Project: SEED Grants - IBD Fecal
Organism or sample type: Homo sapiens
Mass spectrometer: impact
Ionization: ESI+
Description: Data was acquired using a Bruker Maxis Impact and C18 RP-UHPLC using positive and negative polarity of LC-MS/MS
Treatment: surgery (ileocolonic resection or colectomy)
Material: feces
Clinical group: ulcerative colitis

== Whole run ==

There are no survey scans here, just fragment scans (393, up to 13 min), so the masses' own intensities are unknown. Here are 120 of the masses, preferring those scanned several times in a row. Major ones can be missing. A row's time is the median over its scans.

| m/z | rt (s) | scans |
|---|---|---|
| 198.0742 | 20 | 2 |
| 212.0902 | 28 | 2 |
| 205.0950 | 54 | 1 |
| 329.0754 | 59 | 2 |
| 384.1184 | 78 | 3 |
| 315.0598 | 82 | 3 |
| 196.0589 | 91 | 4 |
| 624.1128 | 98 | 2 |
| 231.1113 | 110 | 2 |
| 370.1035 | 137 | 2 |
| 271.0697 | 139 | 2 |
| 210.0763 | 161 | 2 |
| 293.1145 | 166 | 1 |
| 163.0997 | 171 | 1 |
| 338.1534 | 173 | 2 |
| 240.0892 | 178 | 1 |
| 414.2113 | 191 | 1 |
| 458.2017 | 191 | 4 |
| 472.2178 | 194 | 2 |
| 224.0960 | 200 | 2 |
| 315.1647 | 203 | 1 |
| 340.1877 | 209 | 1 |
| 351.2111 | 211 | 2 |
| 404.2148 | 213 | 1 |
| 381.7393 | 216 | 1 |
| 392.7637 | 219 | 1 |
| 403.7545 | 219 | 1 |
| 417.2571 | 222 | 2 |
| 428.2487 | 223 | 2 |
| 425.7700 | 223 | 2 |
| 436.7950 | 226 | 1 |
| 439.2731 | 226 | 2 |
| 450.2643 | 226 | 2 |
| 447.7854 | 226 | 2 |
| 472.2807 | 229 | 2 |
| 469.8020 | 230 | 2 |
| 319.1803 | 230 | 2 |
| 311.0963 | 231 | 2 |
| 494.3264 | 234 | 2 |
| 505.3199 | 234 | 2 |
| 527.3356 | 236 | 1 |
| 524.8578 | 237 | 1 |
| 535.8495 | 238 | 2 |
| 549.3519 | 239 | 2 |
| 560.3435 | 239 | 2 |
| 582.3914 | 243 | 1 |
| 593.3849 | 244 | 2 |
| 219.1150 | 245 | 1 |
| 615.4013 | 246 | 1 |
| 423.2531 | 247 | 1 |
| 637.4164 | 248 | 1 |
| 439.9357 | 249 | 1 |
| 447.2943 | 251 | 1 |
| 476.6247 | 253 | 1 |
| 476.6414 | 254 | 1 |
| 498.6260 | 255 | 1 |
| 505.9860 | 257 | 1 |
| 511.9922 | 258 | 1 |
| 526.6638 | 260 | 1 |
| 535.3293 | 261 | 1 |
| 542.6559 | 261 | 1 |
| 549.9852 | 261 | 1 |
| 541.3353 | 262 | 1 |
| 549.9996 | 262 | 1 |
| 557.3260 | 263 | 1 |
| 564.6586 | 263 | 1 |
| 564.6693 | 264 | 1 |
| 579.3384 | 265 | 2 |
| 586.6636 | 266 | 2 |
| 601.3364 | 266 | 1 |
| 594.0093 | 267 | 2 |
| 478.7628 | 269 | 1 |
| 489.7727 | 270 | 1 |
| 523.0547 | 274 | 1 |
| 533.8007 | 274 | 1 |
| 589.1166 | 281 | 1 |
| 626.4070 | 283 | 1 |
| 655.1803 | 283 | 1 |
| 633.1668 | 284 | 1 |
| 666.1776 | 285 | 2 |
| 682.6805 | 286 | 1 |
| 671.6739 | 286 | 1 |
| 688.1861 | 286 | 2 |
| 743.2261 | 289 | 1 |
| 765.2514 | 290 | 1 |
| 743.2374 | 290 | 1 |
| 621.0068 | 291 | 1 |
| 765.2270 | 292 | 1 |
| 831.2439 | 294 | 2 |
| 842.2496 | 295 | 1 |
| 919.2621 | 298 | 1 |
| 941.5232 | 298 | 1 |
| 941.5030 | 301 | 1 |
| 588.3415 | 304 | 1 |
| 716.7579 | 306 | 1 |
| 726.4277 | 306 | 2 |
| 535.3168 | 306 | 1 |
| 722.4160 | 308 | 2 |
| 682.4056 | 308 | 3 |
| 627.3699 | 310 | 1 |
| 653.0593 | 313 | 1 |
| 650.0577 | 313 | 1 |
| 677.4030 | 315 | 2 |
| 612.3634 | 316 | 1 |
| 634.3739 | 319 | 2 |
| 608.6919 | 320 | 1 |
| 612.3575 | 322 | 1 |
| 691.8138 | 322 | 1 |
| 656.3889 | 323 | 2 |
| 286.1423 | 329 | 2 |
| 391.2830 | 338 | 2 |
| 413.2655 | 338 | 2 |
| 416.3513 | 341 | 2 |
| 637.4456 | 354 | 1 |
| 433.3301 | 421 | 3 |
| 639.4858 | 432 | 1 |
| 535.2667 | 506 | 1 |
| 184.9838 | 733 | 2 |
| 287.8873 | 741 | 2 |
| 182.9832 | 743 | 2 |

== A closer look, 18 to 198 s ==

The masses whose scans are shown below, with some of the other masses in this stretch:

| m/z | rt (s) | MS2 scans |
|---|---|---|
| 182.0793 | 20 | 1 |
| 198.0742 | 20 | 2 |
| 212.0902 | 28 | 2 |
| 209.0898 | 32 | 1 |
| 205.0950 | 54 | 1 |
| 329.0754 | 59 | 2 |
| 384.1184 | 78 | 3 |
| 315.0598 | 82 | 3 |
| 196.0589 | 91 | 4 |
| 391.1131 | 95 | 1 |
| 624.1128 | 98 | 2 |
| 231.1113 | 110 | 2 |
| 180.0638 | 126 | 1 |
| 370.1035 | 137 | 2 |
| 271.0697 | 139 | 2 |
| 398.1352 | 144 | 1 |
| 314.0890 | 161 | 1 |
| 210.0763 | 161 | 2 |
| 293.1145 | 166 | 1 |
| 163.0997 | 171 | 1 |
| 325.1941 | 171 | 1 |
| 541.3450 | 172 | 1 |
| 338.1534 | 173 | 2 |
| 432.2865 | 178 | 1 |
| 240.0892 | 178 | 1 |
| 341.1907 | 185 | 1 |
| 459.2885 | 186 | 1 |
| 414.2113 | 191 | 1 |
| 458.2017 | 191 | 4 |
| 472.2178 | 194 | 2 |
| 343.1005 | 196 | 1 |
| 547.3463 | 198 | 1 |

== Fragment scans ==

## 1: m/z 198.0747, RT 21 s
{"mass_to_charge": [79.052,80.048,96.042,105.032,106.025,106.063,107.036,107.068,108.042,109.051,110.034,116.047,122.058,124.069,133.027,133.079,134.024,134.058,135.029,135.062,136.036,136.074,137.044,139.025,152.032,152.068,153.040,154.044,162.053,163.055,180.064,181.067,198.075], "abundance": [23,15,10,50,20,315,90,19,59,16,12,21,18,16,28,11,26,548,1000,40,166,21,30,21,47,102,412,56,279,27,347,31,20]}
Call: Tentatively 2-hydroxy-5-(2-hydroxyethylamino)benzoic acid, O=C(O)c1cc(NCCO)ccc1O (C9H11NO4, [M+H]+). (p = 0.67).
Fragment ions: 198.075 = precursor | 180.064 = C9H10NO3+ loss of H2O | 162.053 = C9H8NO2+ loss of 2 H2O | 152.032 = C7H6NO3+ loss of C2H6O | 134.058 = C8H8NO+ loss of CH2O2 + H2O | 108.042 = C6H6NO+ loss of C3H6O3 | 106.063 = C7H8N+ loss of C2H4O4 | 105.032 = C7H5O+ loss of C2H7NO3
Structure candidates for C9H11NO4 [M+H]+, most likely first: 2-hydroxy-5-(2-hydroxyethylamino)benzoic acid, O=C(O)c1cc(NCCO)ccc1O, p=0.67 | not listed, p=0.33

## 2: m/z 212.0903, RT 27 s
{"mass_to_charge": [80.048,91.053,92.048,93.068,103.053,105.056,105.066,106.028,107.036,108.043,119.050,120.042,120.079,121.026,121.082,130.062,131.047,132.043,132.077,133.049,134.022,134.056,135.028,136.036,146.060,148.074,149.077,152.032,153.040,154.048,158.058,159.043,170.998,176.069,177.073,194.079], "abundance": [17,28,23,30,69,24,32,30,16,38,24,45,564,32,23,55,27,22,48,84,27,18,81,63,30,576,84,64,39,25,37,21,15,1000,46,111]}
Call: Likely formula C10H13NO4 ([M+H]+, ion C10H14NO4+). (p = 0.99).
Fragment ions: 194.079 = C10H12NO3+ loss of H2O | 176.069 = C10H10NO2+ loss of 2 H2O | 152.032 = C7H6NO3+ loss of C3H8O | 148.074 = C9H10NO+ loss of CH2O2 + H2O | 133.049 = C5H9O4+ loss of C5H5N | 120.079 = C8H10N+ loss of C2H4O4 | 120.042 = C7H6NO+ loss of C3H8O3 | 103.053 = C8H7+
Structure candidates for C10H13NO4 [M+H]+, most likely first: CC(O)CNc1cc(C(=O)O)ccc1O, p=0.17 | CC(O)CNc1c(O)cccc1C(=O)O, p=0.10 | CC(O)CNc1ccc(O)c(C(=O)O)c1 (in silico), p=0.07 | not listed, p=0.66

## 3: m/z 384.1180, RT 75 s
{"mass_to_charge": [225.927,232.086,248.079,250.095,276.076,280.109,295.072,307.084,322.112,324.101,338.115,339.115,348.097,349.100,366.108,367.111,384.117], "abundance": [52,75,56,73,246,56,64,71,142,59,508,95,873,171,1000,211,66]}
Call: Likely formula C19H17N3O6 ([M+H]+, ion C19H18N3O6+).

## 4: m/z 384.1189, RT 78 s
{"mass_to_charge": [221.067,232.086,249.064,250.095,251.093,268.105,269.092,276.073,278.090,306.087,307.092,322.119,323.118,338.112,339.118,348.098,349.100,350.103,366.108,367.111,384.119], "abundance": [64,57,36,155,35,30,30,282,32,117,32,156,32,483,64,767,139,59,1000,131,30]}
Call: Likely formula C19H17N3O6 ([M+H]+, ion C19H18N3O6+).

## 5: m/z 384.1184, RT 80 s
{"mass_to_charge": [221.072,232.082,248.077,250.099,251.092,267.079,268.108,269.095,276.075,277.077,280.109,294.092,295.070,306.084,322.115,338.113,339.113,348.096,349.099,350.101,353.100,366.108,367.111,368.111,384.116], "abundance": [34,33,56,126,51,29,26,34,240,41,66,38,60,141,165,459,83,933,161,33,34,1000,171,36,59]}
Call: Likely formula C19H17N3O6 ([M+H]+, ion C19H18N3O6+). (p = 0.80).
Fragment ions: 384.116 = precursor | 348.096 = C19H14N3O4+ loss of 2 H2O | 338.113 = C18H16N3O4+ loss of CH2O2 | 322.115 = C18H16N3O3+ loss of CH2O3 | 306.084 = C17H12N3O3+ loss of C2H6O3 | 276.075 = C16H10N3O2+

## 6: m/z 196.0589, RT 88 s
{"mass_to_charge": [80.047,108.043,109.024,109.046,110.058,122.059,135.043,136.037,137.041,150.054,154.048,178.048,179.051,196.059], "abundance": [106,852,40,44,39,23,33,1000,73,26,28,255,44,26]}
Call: Likely N-Acetyl Mesalazine, CC(=O)Nc1ccc(O)c(C(=O)O)c1 (C9H9NO4, [M+H]+). (p = 0.86).
Fragment ions: 196.059 = precursor | 178.048 = C9H8NO3+ loss of H2O | 136.037 = C7H6NO2+ loss of C2H4O2 | 108.043 = C6H6NO+ loss of C3H4O3 | 80.047 = C5H6N+
Structure candidates for C9H9NO4 [M+H]+, most likely first: N-Acetyl Mesalazine, CC(=O)Nc1ccc(O)c(C(=O)O)c1, p=0.86 | not listed, p=0.14

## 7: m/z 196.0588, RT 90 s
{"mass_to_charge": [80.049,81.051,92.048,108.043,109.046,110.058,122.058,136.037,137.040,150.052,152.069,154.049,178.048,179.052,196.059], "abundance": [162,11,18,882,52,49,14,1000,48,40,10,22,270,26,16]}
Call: Likely N-Acetyl Mesalazine, CC(=O)Nc1ccc(O)c(C(=O)O)c1 (C9H9NO4, [M+H]+). (p = 0.86).
Fragment ions: 196.059 = precursor | 178.048 = C9H8NO3+ loss of H2O | 136.037 = C7H6NO2+ loss of C2H4O2 | 110.058 = C6H8NO+ loss of C3H2O3 | 108.043 = C6H6NO+ loss of C3H4O3 | 80.049 = C5H6N+
Structure candidates for C9H9NO4 [M+H]+, most likely first: N-Acetyl Mesalazine, CC(=O)Nc1ccc(O)c(C(=O)O)c1, p=0.86 | not listed, p=0.14

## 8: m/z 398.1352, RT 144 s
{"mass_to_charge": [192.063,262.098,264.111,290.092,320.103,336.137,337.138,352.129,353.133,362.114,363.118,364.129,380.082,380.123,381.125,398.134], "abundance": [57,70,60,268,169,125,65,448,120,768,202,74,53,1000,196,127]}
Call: Ranked ion formulas (unconfirmed): C18H25NO7P+ 0.79. If right, neutral C18H24NO7P, [M+H]+. Under C18H25NO7P+: assigned product ions: 380.123 C18H23NO6P+, 362.114 C18H21NO5P+, 352.129 C17H23NO5P+, 320.103 C16H19NO4P+, 290.092 C15H17NO3P+, 192.063 C10H10NO3+. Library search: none.

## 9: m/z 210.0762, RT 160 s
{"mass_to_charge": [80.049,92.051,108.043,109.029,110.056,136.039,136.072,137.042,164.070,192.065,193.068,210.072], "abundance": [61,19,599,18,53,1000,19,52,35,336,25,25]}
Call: Likely 2-hydroxy-5-(propanoylamino)benzoic acid, CCC(=O)Nc1ccc(O)c(C(=O)O)c1 (C10H11NO4, [M+H]+). (p = 0.79). Likely class: Benzene and substituted derivatives.
Fragment ions: 210.072 = precursor | 192.065 = C10H10NO3+ loss of H2O | 136.039 = C7H6NO2+ loss of C3H6O2 | 108.043 = C6H6NO+ | 80.049 = C5H6N+
Structure candidates for C10H11NO4 [M+H]+, most likely first: 2-hydroxy-5-(propanoylamino)benzoic acid, CCC(=O)Nc1ccc(O)c(C(=O)O)c1, p=0.79 | not listed, p=0.21

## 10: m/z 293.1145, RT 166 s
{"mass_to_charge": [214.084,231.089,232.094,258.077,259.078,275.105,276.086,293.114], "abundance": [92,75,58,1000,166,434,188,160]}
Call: Losses from the precursor: NH3 to 276.086. Ranked ion formulas (unconfirmed): C14H18ClN4O+ 0.15. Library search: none.

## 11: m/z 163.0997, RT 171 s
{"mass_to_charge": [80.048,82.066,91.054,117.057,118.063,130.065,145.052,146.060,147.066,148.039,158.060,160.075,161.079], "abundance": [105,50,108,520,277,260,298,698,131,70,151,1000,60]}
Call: Losses from the precursor: C2H6O to 117.057. Small ions: 91.054 C7H7+. No confident formula. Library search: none.

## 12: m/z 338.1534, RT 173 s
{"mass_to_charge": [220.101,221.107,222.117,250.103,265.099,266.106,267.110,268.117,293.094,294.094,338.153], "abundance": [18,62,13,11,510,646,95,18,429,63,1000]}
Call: Losses from the precursor: C2H7N to 293.094. Ranked ion formulas (unconfirmed): C16H24N3O3S+ 0.39. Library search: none.

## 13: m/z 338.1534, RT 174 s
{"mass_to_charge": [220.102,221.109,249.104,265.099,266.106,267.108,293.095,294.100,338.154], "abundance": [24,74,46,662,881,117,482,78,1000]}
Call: Ranked ion formulas (unconfirmed): C16H24N3O3S+ 0.39. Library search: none.

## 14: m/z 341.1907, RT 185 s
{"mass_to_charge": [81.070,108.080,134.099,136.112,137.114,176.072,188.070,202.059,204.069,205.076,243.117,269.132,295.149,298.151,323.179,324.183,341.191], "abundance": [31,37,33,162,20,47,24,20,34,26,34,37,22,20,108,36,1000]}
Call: Losses from the precursor: H2O to 323.179. Small ions: 136.112 C9H14N+, 108.080 C7H10N+, 81.070 C6H9+. Ranked ion formulas (unconfirmed): C13H29N2O8+ 0.30. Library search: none.

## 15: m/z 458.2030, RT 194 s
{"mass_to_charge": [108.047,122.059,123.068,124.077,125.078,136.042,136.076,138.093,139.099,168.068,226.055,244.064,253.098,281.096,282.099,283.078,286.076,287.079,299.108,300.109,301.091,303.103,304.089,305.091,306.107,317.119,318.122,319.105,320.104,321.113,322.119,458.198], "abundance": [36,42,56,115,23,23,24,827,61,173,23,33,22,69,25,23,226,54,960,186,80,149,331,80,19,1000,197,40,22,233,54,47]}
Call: Tentative composition C25H29N3NaO4+. This ion alone may not settle the call. (p = 0.68).
Fragment ions: 458.198 = precursor | 304.089 = C17H15NNaO3+ | 301.091 = C17H14N2NaO2+ | 286.076 = C12H13N3NaO4+ | 122.059 = C7H8NO+

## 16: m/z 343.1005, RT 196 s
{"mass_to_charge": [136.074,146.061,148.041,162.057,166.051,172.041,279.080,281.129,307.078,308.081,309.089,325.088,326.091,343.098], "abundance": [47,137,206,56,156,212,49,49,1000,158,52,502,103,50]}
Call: Likely calcium adduct ion: CaC13H23N2O4S+. (p = 0.51)

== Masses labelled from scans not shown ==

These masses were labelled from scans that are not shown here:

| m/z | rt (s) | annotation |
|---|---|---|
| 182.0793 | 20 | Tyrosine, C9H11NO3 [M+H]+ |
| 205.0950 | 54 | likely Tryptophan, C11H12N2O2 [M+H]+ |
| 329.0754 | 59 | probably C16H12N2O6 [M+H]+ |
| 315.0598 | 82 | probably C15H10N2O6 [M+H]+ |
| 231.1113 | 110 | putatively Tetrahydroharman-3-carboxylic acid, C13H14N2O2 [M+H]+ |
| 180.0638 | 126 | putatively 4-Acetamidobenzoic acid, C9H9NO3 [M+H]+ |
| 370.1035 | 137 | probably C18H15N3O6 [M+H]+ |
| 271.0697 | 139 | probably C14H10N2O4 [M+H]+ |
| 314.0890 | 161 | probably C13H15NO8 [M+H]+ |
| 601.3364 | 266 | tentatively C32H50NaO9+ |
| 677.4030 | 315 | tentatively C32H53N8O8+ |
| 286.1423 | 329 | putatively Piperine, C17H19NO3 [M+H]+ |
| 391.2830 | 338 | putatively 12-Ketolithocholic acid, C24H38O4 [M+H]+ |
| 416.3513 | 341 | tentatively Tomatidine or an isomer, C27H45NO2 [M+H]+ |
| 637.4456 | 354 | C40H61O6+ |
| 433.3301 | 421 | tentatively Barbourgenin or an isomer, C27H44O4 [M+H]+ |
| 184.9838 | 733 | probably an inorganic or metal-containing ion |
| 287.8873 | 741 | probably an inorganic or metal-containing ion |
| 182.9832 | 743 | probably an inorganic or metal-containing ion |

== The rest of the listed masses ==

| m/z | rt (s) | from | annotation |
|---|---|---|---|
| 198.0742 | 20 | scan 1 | tentatively 2-hydroxy-5-(2-hydroxyethylamino)benzoic acid, C9H11NO4 [M+H]+ |
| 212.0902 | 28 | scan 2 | probably C10H13NO4 [M+H]+ |
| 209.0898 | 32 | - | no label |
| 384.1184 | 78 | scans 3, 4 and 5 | probably C19H17N3O6 [M+H]+ |
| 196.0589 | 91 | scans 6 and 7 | likely N-Acetyl Mesalazine, C9H9NO4 [M+H]+ |
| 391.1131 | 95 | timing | probably [2M+H]+ of the molecule that gives 196.0589 (likely N-Acetyl Mesalazine) |
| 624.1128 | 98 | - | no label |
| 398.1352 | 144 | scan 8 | no label |
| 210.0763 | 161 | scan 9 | likely 2-hydroxy-5-(propanoylamino)benzoic acid, C10H11NO4 [M+H]+ |
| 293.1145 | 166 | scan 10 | no label |
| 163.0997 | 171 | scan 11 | no label |
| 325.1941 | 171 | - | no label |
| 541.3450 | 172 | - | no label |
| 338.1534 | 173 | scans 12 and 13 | no label |
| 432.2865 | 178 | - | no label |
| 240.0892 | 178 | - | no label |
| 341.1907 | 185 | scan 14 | no label |
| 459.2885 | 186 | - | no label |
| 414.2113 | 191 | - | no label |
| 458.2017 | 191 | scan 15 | tentatively C25H29N3NaO4+ |
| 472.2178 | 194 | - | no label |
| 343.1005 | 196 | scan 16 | probably a calcium adduct ion |
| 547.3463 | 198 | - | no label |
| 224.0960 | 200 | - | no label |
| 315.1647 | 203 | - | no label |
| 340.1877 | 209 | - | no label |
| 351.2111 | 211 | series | likely a PEG-type polymer or detergent, one of a series with steps of C2H4O |
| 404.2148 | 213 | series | likely a PEG-type polymer or detergent, one of a series with steps of C2H4O |
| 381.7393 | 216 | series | likely a PEG-type polymer or detergent, one of a series with steps of C2H4O |
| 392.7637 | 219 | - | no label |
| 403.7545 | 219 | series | likely a PEG-type polymer or detergent, one of a series with steps of C2H4O |
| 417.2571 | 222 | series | likely a PEG-type polymer or detergent, one of a series with steps of C2H4O |
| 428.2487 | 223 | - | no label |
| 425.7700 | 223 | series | likely a PEG-type polymer or detergent, one of a series with steps of C2H4O |
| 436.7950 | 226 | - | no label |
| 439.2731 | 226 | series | likely a PEG-type polymer or detergent, one of a series with steps of C2H4O |
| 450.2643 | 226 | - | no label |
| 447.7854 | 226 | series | likely a PEG-type polymer or detergent, one of a series with steps of C2H4O |
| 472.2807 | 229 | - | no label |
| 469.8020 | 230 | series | likely a PEG-type polymer or detergent, one of a series with steps of C2H4O |
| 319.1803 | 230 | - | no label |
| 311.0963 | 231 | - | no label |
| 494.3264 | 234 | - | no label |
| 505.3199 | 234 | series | likely a PEG-type polymer or detergent, one of a series with steps of C2H4O |
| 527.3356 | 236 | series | likely a PEG-type polymer or detergent, one of a series with steps of C2H4O |
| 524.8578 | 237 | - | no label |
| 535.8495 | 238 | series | likely a PEG-type polymer or detergent, one of a series with steps of C2H4O |
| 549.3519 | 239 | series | likely a PEG-type polymer or detergent, one of a series with steps of C2H4O |
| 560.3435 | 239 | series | likely a PEG-type polymer or detergent, one of a series with steps of C2H4O |
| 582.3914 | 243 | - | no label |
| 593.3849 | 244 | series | likely a PEG-type polymer or detergent, one of a series with steps of C2H4O |
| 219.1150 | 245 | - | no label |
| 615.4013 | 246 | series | likely a PEG-type polymer or detergent, one of a series with steps of C2H4O |
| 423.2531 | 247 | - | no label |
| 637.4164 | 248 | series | likely a PEG-type polymer or detergent, one of a series with steps of C2H4O |
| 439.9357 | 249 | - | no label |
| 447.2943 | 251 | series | likely a PEG-type polymer or detergent, one of a series with steps of C2H4O |
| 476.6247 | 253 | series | likely a PEG-type polymer or detergent, one of a series with steps of C2H4O |
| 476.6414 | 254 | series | likely a PEG-type polymer or detergent, one of a series with steps of C2H4O |
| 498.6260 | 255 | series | likely a PEG-type polymer or detergent, one of a series with steps of C2H4O |
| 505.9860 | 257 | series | likely a PEG-type polymer or detergent, one of a series with steps of C2H4O |
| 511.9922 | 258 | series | likely a PEG-type polymer or detergent, one of a series with steps of C2H4O |
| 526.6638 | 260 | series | likely a PEG-type polymer or detergent, one of a series with steps of C2H4O |
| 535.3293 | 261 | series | likely a PEG-type polymer or detergent, one of a series with steps of C2H4O |
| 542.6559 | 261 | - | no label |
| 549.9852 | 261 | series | likely a PEG-type polymer or detergent, one of a series with steps of C2H4O |
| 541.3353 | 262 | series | likely a PEG-type polymer or detergent, one of a series with steps of C2H4O |
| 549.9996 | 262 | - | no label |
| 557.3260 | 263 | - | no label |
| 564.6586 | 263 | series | likely a PEG-type polymer or detergent, one of a series with steps of C2H4O |
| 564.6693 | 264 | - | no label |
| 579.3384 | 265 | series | likely a PEG-type polymer or detergent, one of a series with steps of C2H4O |
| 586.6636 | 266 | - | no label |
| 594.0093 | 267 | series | likely a PEG-type polymer or detergent, one of a series with steps of C2H4O |
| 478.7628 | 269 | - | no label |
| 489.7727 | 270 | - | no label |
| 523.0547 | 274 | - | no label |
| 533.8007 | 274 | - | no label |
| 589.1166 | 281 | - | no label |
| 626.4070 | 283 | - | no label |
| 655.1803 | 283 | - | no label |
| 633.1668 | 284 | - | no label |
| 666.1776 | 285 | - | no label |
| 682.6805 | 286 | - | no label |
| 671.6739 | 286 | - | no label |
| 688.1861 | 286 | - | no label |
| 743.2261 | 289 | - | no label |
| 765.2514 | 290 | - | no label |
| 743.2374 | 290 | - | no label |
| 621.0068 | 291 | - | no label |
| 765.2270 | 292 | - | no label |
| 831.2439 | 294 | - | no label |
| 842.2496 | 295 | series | likely a PEG-type polymer or detergent, one of a series with steps of C2H4O |
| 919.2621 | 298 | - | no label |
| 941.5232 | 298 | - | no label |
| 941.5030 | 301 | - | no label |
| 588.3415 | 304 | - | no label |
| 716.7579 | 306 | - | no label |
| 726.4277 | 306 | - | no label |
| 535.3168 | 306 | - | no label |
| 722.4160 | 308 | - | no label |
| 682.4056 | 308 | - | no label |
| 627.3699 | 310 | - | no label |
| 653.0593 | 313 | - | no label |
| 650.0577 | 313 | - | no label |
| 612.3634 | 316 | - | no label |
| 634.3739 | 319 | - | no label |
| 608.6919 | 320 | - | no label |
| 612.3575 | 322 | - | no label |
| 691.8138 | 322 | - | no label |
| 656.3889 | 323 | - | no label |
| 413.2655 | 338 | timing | probably [M+Na]+ of the molecule that gives 391.2830 (putatively 12-Ketolithocholic acid) |
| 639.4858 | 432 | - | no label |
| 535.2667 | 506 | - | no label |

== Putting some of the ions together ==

- At 91 s, 2 masses probably come from one molecule, likely N-Acetyl Mesalazine (C9H9NO4): 196.0589 [M+H]+ and 391.1131 [2M+H]+.
- At 338 s, 2 masses probably come from one molecule, putatively 12-Ketolithocholic acid (C24H38O4): 391.2830 [M+H]+ and 413.2655 [M+Na]+.